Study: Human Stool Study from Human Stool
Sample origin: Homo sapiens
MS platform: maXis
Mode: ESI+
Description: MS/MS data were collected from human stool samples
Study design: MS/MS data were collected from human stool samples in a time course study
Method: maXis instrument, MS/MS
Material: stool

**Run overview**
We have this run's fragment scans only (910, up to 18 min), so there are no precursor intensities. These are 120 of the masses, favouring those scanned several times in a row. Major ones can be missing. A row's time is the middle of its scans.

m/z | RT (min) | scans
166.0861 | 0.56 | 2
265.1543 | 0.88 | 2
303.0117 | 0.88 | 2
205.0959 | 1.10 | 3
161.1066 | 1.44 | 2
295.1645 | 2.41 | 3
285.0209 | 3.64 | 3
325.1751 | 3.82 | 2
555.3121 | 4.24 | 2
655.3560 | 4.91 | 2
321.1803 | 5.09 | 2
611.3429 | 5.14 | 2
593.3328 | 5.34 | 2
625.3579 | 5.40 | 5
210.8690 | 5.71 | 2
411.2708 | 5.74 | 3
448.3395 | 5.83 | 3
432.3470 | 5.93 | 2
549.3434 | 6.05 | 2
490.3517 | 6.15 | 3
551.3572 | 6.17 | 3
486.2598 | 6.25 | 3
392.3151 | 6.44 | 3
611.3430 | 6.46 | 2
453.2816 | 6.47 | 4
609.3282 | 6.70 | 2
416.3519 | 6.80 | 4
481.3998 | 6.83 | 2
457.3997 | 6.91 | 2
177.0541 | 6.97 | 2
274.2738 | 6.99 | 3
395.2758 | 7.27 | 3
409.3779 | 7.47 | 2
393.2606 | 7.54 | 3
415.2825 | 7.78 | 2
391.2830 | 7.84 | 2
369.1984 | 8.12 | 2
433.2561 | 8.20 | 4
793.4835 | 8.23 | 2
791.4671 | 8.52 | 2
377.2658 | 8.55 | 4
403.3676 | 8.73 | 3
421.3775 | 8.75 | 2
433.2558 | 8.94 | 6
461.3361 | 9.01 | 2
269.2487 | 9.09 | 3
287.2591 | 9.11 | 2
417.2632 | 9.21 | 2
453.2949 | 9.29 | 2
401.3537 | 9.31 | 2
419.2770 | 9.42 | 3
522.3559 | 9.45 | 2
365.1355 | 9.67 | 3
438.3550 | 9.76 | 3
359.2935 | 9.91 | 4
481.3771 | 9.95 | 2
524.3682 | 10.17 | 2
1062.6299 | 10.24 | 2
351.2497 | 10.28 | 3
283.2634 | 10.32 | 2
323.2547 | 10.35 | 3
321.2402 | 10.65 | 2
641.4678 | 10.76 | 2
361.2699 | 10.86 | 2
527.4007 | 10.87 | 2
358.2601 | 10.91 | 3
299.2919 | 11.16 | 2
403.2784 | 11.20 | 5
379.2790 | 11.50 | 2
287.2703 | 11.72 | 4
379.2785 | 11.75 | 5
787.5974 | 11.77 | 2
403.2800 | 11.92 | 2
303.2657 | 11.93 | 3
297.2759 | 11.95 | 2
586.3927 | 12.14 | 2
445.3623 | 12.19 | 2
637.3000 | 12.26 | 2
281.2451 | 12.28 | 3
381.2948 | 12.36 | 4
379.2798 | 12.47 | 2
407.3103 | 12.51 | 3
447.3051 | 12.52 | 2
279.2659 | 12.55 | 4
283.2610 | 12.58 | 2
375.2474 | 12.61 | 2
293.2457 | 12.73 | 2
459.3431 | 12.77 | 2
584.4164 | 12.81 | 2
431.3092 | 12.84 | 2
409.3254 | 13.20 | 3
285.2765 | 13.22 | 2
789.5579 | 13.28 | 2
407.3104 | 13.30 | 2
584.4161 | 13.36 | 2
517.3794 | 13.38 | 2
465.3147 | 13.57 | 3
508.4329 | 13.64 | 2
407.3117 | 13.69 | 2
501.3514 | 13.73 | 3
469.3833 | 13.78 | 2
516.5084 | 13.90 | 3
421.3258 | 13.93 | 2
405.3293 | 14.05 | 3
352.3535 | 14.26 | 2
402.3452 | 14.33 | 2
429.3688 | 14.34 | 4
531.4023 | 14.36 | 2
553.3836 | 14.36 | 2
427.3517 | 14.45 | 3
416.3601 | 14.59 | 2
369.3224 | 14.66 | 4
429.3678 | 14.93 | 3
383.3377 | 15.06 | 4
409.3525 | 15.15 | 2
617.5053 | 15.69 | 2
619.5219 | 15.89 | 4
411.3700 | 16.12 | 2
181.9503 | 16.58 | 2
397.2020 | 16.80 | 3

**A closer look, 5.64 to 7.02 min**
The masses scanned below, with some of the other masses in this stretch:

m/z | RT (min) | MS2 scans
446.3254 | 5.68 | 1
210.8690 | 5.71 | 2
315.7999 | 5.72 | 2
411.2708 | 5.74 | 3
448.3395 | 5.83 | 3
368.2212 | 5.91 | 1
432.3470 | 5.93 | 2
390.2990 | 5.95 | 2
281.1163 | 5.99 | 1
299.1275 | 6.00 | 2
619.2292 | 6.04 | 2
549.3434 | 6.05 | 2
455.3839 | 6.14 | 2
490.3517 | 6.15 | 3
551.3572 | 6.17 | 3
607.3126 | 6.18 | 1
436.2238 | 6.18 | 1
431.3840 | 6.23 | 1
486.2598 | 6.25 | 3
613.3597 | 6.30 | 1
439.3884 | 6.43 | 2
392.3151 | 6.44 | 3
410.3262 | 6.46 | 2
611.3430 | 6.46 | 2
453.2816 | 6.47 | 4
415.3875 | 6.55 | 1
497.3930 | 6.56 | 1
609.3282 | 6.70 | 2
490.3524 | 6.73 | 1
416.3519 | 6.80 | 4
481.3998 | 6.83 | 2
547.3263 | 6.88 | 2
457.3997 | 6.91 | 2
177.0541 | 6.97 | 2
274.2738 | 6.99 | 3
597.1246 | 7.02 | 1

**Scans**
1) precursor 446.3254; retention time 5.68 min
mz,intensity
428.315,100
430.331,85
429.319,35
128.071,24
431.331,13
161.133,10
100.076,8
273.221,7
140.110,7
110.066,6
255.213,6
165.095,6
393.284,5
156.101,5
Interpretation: The ion is C27H44NO4+. (p = 1.00).
Fragment ions: m/z 100.076 C5H10NO+; m/z 128.071 C6H10NO2+; m/z 156.101 C8H14NO2+; m/z 161.133 C12H17+; m/z 273.221 C19H29O+; m/z 428.315 C27H42NO3+

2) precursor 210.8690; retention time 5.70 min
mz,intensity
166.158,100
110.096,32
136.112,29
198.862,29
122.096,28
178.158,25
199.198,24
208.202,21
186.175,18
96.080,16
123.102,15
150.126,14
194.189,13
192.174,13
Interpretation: Formula: undetermined. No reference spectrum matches.

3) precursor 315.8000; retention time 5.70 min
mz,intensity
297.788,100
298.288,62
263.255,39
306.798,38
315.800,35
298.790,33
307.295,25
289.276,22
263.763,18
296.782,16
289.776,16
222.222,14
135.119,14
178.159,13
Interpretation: Mass differences fit H2O to 297.788. Formula: undetermined. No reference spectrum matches.

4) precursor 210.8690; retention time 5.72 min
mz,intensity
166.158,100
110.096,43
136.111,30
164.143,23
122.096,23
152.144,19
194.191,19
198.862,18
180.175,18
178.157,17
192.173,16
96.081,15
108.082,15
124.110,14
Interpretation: Formula: undetermined. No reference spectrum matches.

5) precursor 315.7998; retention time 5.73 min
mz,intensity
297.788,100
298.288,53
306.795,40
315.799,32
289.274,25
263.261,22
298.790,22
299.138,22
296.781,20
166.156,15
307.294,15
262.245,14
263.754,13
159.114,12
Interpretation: Mass differences fit H2O to 297.788. Formula: undetermined. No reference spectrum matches.

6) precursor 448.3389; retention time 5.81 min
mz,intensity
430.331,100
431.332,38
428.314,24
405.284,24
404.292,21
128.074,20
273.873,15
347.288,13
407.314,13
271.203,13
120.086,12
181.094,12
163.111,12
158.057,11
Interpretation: Tentative composition C27H46NO4+.

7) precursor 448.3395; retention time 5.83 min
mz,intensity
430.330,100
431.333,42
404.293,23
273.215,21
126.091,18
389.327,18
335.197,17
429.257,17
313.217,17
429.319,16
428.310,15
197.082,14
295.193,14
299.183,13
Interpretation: Tentative composition C27H46NO4+. Some main peaks are unassigned, so the spectrum may be mixed.

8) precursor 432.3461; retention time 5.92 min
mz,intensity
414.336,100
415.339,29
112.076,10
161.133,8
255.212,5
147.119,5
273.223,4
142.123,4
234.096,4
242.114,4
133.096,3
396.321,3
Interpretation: [M+H]+ of C27H45NO3; a weak lead is CC1CNC2C(C)C3C(CC4C5CCC6CC(O)CCC6(C)C5CCC43C)OC2(O)C1 or something close to it. (p = 0.50).
Fragment ions: m/z 112.076 C6H10NO+; m/z 142.123 C8H16NO+; m/z 161.133 C12H17+; m/z 255.212 C19H27+; m/z 273.223 C19H29O+; m/z 414.336 C27H44NO2+
Structure candidates for C27H45NO3 [M+H]+, most likely first: 35% CC1CNC2C(C)C3C(CC4C5CCC6CC(O)CCC6(C)C5CCC43C)OC2(O)C1; 6% CC1CNC2(CC1O)OC1CC3C4CCC5CC(O)CCC5(C)C4CCC3(C)C1C2C; 3% Peimine, CC1CCC2N(C1)CC1C3CC4C(CC(O)C5CC(O)CCC54C)C3CCC1C2(C)O; 56% other

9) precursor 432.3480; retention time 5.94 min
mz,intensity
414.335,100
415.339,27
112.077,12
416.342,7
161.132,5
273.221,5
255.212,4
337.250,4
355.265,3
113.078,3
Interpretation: [M+H]+ of C27H45NO3; a weak lead is CC1CNC2C(C)C3C(CC4C5CCC6CC(O)CCC6(C)C5CCC43C)OC2(O)C1 or something close to it. (p = 0.51). Likely class: Steroids and steroid derivatives.
Fragment ions: m/z 112.077 C6H10NO+; m/z 161.132 C12H17+; m/z 255.212 C19H27+; m/z 273.221 C19H29O+; m/z 414.335 C27H44NO2+
Structure candidates for C27H45NO3 [M+H]+, most likely first: 35% CC1CNC2C(C)C3C(CC4C5CCC6CC(O)CCC6(C)C5CCC43C)OC2(O)C1; 6% CC1CNC2(CC1O)OC1CC3C4CCC5CC(O)CCC5(C)C4CCC3(C)C1C2C; 3% Peimine, CC1CCC2N(C1)CC1C3CC4C(CC(O)C5CC(O)CCC54C)C3CCC1C2(C)O; 56% other

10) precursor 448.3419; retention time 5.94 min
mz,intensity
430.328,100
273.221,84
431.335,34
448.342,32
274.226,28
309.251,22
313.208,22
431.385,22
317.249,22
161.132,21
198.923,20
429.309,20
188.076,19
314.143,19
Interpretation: Tentative composition C27H46NO4+.

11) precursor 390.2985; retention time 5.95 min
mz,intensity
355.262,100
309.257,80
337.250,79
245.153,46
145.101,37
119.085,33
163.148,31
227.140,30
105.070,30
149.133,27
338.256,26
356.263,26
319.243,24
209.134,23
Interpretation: Tentative composition C24H40NO3+. (p = 0.80). Likely class: Steroids and steroid derivatives.
Fragment ions: m/z 105.070 C8H9+; m/z 119.085 C9H11+; m/z 145.101 C11H13+; m/z 149.133 C11H17+; m/z 163.148 C12H19+; m/z 209.134 C16H17+; m/z 245.153 C16H21O2+; m/z 309.257 C23H33+; m/z 319.243 C24H31+; m/z 337.250 C24H33O+; m/z 355.262 C24H35O2+

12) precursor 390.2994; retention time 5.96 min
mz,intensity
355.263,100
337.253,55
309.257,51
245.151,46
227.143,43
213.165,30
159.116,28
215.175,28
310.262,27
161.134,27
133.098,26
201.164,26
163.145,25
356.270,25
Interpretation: Tentative composition C24H40NO3+. A better scan would help confirm this. (p = 0.87).
Fragment ions: m/z 159.116 C12H15+; m/z 163.145 C12H19+; m/z 201.164 C15H21+; m/z 213.165 C16H21+; m/z 245.151 C16H21O2+; m/z 309.257 C23H33+; m/z 337.253 C24H33O+; m/z 355.263 C24H35O2+

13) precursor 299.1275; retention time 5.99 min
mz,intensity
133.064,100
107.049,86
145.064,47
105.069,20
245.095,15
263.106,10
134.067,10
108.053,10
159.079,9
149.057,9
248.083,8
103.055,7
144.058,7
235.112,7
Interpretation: C18H18O4, [M+H]+: Enterolactone or an isomer (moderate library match). c1ccc(O)cc1CC1COC(=O)C1Cc1cccc(O)c1.
Fragment ions: m/z 105.069 C8H9+; m/z 107.049 C7H7O+; m/z 133.064 C9H9O+; m/z 145.064 C10H9O+; m/z 149.057 C9H9O2+; m/z 159.079 C11H11O+; m/z 235.112 C17H15O+; m/z 245.095 C18H13O+; m/z 263.106 C18H15O2+

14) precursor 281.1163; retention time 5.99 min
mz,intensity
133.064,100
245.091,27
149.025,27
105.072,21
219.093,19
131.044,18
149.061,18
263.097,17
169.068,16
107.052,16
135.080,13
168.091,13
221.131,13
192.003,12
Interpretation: C18H17O3+; most likely C18H16O3 as [M+H]+. No structure assigned.

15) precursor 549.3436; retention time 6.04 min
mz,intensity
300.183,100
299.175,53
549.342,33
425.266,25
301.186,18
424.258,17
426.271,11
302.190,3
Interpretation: C32H45N4O4+; most likely C32H44N4O4 as [M+H]+. No structure assigned. (p = 0.84). Likely class: Tetrapyrroles and derivatives. A better scan would help confirm this.
Fragment ions: m/z 425.266 C27H37O4+; m/z 549.342 C32H45N4O4+ (precursor)

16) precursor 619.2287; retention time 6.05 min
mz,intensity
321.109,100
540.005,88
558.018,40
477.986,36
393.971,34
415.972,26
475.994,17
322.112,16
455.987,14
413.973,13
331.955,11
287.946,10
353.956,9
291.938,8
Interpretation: Comes out with scan 13, and together they fit one molecule, C18H18O4, as [M+H]+ there and [2M+Na]+ here. That would make the ion C36H36NaO8+.

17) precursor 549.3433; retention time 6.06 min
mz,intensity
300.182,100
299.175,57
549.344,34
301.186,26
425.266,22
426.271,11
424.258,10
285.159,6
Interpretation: C32H45N4O4+; most likely C32H44N4O4 as [M+H]+. No structure assigned. A better scan would help confirm this. (p = 0.86).
Fragment ions: m/z 285.159 C17H21N2O2+; m/z 425.266 C27H37O4+; m/z 426.271 C25H36N3O3+; m/z 549.344 C32H45N4O4+ (precursor)

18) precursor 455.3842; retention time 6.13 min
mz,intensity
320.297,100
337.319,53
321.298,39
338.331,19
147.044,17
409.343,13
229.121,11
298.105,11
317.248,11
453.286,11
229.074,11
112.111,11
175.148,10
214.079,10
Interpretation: Mass differences fit C2H6O to 409.343. Fragments with one fitting formula: 112.111 C7H14N+. Formula: undetermined. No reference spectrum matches.

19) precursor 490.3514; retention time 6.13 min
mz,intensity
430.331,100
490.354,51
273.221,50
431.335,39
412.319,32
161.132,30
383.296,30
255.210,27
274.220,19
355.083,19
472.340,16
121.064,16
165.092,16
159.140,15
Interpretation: C29H48NO5+; most likely C29H47NO5 as [M+H]+. No structure assigned. (p = 0.89). Likely class: Steroids and steroid derivatives.
Fragment ions: m/z 121.064 C8H9O+; m/z 161.132 C12H17+; m/z 165.092 C10H13O2+; m/z 255.210 C19H27+; m/z 273.221 C19H29O+; m/z 383.296 C26H39O2+; m/z 412.319 C27H42NO2+; m/z 430.331 C27H44NO3+; m/z 472.340 C29H46NO4+; m/z 490.354 C29H48NO5+ (precursor)
Structure candidates for C29H47NO5 [M+H]+, most likely first: 15% CC(=O)OC1CC(CO)CNC12OC1CC3C4CCC5CC(O)CCC5(C)C4CCC3(C)C1C2C (in silico); 3% CC(=O)OC1CCC2(C)C(CCC3C2CCC2(C)C3CC3OC4(NCC(CO)CC4O)C(C)C32)C1 (in silico); 82% other

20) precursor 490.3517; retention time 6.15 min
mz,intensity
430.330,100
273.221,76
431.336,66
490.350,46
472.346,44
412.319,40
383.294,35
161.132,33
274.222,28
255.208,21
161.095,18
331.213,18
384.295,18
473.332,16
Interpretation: C29H48NO5+; most likely C29H47NO5 as [M+H]+. No structure assigned. (p = 0.89).
Fragment ions: m/z 161.095 C11H13O+; m/z 161.132 C12H17+; m/z 255.208 C19H27+; m/z 273.221 C19H29O+; m/z 383.294 C26H39O2+; m/z 412.319 C27H42NO2+; m/z 430.330 C27H44NO3+; m/z 490.350 C29H48NO5+ (precursor)
Structure candidates for C29H47NO5 [M+H]+, most likely first: 15% CC(=O)OC1CC(CO)CNC12OC1CC3C4CCC5CC(O)CCC5(C)C4CCC3(C)C1C2C (in silico); 3% CC(=O)OC1CCC2(C)C(CCC3C2CCC2(C)C3CC3OC4(NCC(CO)CC4O)C(C)C32)C1 (in silico); 82% other

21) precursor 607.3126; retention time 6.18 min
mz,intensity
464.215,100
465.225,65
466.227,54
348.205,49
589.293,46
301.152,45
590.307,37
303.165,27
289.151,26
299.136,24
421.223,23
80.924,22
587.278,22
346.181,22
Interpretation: C33H43N4O7+; most likely C33H42N4O7 as [M+H]+. No structure assigned. A better scan would help confirm this. (p = 0.87).
Fragment ions: m/z 303.165 C12H23N4O5+; m/z 348.205 C22H26N3O+; m/z 465.225 C28H33O6+; m/z 466.227 C26H32N3O5+; m/z 589.293 C33H41N4O6+

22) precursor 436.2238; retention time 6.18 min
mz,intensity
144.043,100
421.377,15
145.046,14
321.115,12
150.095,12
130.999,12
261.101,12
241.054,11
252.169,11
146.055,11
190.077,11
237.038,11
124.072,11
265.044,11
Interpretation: C25H30N3O4+; most likely C25H29N3O4 as [M+H]+. No structure assigned. A better scan would help confirm this. (p = 0.77).
Fragment ions: m/z 144.043 C9H6NO+; m/z 146.055 C4H8N3O3+; m/z 252.169 C13H22N3O2+; m/z 261.101 C17H13N2O+

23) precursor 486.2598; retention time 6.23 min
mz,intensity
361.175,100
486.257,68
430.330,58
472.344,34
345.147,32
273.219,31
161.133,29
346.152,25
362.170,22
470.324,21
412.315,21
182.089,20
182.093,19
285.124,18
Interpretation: C26H36N3O6+; most likely C26H35N3O6 as [M+H]+. No structure assigned. A better scan would help confirm this. (p = 0.71).
Fragment ions: m/z 161.133 C12H17+; m/z 273.219 C19H29O+; m/z 285.124 C16H17N2O3+; m/z 345.147 C23H21O3+; m/z 486.257 C26H36N3O6+ (precursor)

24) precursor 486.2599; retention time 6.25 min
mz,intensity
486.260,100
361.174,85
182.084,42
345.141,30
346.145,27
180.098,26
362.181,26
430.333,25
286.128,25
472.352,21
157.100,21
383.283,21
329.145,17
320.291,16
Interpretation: C26H36N3O6+; most likely C26H35N3O6 as [M+H]+. No structure assigned. A better scan would help confirm this. (p = 0.71).
Fragment ions: m/z 157.100 C12H13+; m/z 180.098 C5H14N3O4+; m/z 286.128 C13H20NO6+; m/z 329.145 C18H21N2O4+; m/z 345.141 C18H21N2O5+; m/z 486.260 C26H36N3O6+ (precursor)

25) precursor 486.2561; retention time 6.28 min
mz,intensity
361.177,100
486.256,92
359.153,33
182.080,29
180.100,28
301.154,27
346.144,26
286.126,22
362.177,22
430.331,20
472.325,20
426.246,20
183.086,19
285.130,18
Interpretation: Tentative composition C26H36N3O6+. A better scan would help confirm this. (p = 0.73).
Fragment ions: m/z 180.100 C10H14NO2+; m/z 182.080 C9H12NO3+; m/z 183.086 C6H15O6+; m/z 285.130 C14H21O6+; m/z 286.126 C13H20NO6+; m/z 301.154 C17H21N2O3+; m/z 362.177 C23H24NO3+; m/z 486.256 C26H36N3O6+ (precursor)

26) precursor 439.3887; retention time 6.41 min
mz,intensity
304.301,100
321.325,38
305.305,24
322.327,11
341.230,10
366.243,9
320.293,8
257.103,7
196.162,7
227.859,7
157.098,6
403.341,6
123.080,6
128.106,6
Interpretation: Candidate ion formulas, none certain: C26H51N2O3+, score 0.38. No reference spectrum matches.

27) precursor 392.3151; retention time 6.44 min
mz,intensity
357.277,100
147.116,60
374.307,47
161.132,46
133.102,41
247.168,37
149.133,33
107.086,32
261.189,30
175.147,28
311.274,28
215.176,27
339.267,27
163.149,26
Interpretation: The ion is C24H42NO3+. A better scan would help confirm this. (p = 0.95).
Fragment ions: m/z 107.086 C8H11+; m/z 133.102 C10H13+; m/z 147.116 C11H15+; m/z 149.133 C11H17+; m/z 161.132 C12H17+; m/z 163.149 C12H19+; m/z 175.147 C13H19+; m/z 215.176 C16H23+; m/z 247.168 C16H23O2+; m/z 311.274 C23H35+; m/z 339.267 C24H35O+; m/z 357.277 C24H37O2+; m/z 374.307 C24H40NO2+

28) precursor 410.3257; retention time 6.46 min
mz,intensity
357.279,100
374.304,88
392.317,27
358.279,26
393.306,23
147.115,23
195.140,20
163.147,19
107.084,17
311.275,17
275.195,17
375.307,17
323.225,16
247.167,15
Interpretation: The ion is C24H44NO4+. (p = 0.98).
Fragment ions: m/z 107.084 C8H11+; m/z 147.115 C11H15+; m/z 163.147 C12H19+; m/z 311.275 C23H35+; m/z 357.279 C24H37O2+; m/z 374.304 C24H40NO2+; m/z 392.317 C24H42NO3+

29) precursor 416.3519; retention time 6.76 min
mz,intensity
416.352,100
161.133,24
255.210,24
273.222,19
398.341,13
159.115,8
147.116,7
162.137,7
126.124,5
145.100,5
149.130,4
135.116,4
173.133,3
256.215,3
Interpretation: [M+H]+ of C27H45NO2; probably Tomatidine, CC1CCC2(NC1)OC1CC3C4CCC5CC(O)CCC5(C)C4CCC3(C)C1C2C or a near isomer. (p = 0.85).
Fragment ions: m/z 135.116 C10H15+; m/z 145.100 C11H13+; m/z 147.116 C11H15+; m/z 149.130 C11H17+; m/z 159.115 C12H15+; m/z 161.133 C12H17+; m/z 173.133 C13H17+; m/z 255.210 C19H27+; m/z 273.222 C19H29O+; m/z 398.341 C27H44NO+; m/z 416.352 C27H46NO2+ (precursor)
Structure candidates for C27H45NO2 [M+H]+, most likely first: 47% Tomatidine, CC1CCC2(NC1)OC1CC3C4CCC5CC(O)CCC5(C)C4CCC3(C)C1C2C; 13% CC1=C(CCC(C)CN)OC2CC3C4CCC5CC(O)CCC5(C)C4CCC3(C)C12; 6% COC1CCC2C(CCC3C2CCC2(C)C3CC3OC4(CCC(C)CN4)C(C)C32)C1; 3% CC1CCC2(NC1)OC1CC3C4CCC5CCCCC5(C)C4CCC3(C)C1(O)C2C (in silico); 31% other

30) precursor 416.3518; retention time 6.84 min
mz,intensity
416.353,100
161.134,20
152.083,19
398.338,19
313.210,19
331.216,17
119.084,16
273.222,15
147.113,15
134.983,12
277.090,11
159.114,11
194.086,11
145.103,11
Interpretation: Tentative composition C27H46NO2+.

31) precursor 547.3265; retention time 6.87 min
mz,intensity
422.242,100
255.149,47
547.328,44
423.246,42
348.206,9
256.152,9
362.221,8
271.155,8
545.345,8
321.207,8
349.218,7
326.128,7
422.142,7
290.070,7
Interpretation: C32H43N4O4+; most likely C32H42N4O4 as [M+H]+. No structure assigned. A better scan would help confirm this. (p = 0.73).
Fragment ions: m/z 255.149 C16H19N2O+; m/z 271.155 C15H19N4O+; m/z 348.206 C22H26N3O+; m/z 362.221 C23H28N3O+; m/z 547.328 C32H43N4O4+ (precursor)

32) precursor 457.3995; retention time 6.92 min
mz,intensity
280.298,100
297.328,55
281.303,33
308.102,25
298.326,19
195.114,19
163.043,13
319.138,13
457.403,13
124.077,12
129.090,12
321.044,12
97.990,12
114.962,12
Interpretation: Candidate ion formulas, none certain: C26H53N2O4+, score 0.21. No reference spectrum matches.

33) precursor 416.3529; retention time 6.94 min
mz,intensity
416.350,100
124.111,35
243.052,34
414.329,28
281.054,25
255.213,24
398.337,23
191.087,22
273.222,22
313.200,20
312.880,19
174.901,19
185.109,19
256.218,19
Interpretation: Tentative composition C27H46NO2+. Some main peaks are unassigned, so the spectrum may be mixed.

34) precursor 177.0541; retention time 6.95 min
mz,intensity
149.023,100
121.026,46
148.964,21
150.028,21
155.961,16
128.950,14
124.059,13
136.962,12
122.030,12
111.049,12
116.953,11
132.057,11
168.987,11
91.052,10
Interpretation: Tentative composition C10H9O3+. Some main peaks are unassigned, so the spectrum may be mixed.

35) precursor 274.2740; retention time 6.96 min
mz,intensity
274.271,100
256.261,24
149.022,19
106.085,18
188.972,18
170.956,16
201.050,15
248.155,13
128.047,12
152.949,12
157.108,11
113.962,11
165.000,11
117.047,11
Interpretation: Tentative composition C16H36NO2+. Some main peaks are unassigned, so the spectrum may be mixed.

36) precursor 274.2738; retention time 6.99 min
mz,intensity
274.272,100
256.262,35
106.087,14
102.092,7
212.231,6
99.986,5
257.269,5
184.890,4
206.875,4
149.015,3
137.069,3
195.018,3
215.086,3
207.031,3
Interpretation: Tentative composition C16H36NO2+. (p = 0.86).
Fragment ions: m/z 102.092 C5H12NO+; m/z 106.087 C4H12NO2+; m/z 256.262 C16H34NO+; m/z 274.272 C16H36NO2+ (precursor)
Structure candidates, most likely first: 28% Palmitic acid, CCCCCCCCCCCCCCCC(=O)O as [M+NH4]+; 3% Lauryldiethanolamine, CCCCCCCCCCCCN(CCO)CCO as [M+H]+; 69% other

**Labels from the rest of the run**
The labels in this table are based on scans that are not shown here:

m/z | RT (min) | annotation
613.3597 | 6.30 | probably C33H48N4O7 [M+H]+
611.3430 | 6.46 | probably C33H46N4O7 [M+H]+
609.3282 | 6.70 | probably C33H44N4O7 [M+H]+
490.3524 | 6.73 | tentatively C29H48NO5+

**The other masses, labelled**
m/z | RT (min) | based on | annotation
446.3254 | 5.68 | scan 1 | C27H44NO4+
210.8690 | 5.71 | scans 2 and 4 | unknown
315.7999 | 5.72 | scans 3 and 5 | unknown
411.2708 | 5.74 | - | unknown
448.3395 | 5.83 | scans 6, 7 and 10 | tentatively C27H46NO4+
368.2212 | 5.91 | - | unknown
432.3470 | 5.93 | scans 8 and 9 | tentatively CC1CNC2C(C)C3C(CC4C5CCC6CC(O)CCC6(C)C5CCC43C)OC2(O)C1 or an isomer, C27H45NO3 [M+H]+
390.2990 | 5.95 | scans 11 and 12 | tentatively C24H40NO3+
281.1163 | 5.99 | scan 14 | probably C18H16O3 [M+H]+
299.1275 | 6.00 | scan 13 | tentatively Enterolactone or an isomer, C18H18O4 [M+H]+
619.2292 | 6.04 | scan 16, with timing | probably [2M+Na]+ of the molecule that gives 299.1275 (tentatively Enterolactone or an isomer)
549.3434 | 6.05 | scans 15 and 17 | probably C32H44N4O4 [M+H]+
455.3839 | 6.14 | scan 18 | unknown
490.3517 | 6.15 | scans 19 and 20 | probably C29H47NO5 [M+H]+
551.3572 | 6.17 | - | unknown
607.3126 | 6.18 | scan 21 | probably C33H42N4O7 [M+H]+
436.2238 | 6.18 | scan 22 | probably C25H29N3O4 [M+H]+
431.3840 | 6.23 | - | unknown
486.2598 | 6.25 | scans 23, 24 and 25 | probably C26H35N3O6 [M+H]+
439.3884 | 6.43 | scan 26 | unknown
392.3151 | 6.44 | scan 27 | probably C24H42NO3+
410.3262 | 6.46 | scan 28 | C24H44NO4+
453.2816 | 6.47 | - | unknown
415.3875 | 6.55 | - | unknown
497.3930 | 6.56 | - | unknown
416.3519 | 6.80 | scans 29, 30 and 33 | likely Tomatidine or an isomer, C27H45NO2 [M+H]+
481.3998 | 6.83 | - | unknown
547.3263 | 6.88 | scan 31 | probably C32H42N4O4 [M+H]+
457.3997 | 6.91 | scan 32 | unknown
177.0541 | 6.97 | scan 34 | tentatively C10H9O3+ (the spectrum may be mixed)
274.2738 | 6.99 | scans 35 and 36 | tentatively C16H36NO2+ (the spectrum may be mixed)
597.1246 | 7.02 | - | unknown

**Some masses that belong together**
- At 6.00 min, 2 masses probably come from one molecule, tentatively Enterolactone or an isomer (C18H18O4): 299.1275 [M+H]+ and 619.2292 [2M+Na]+.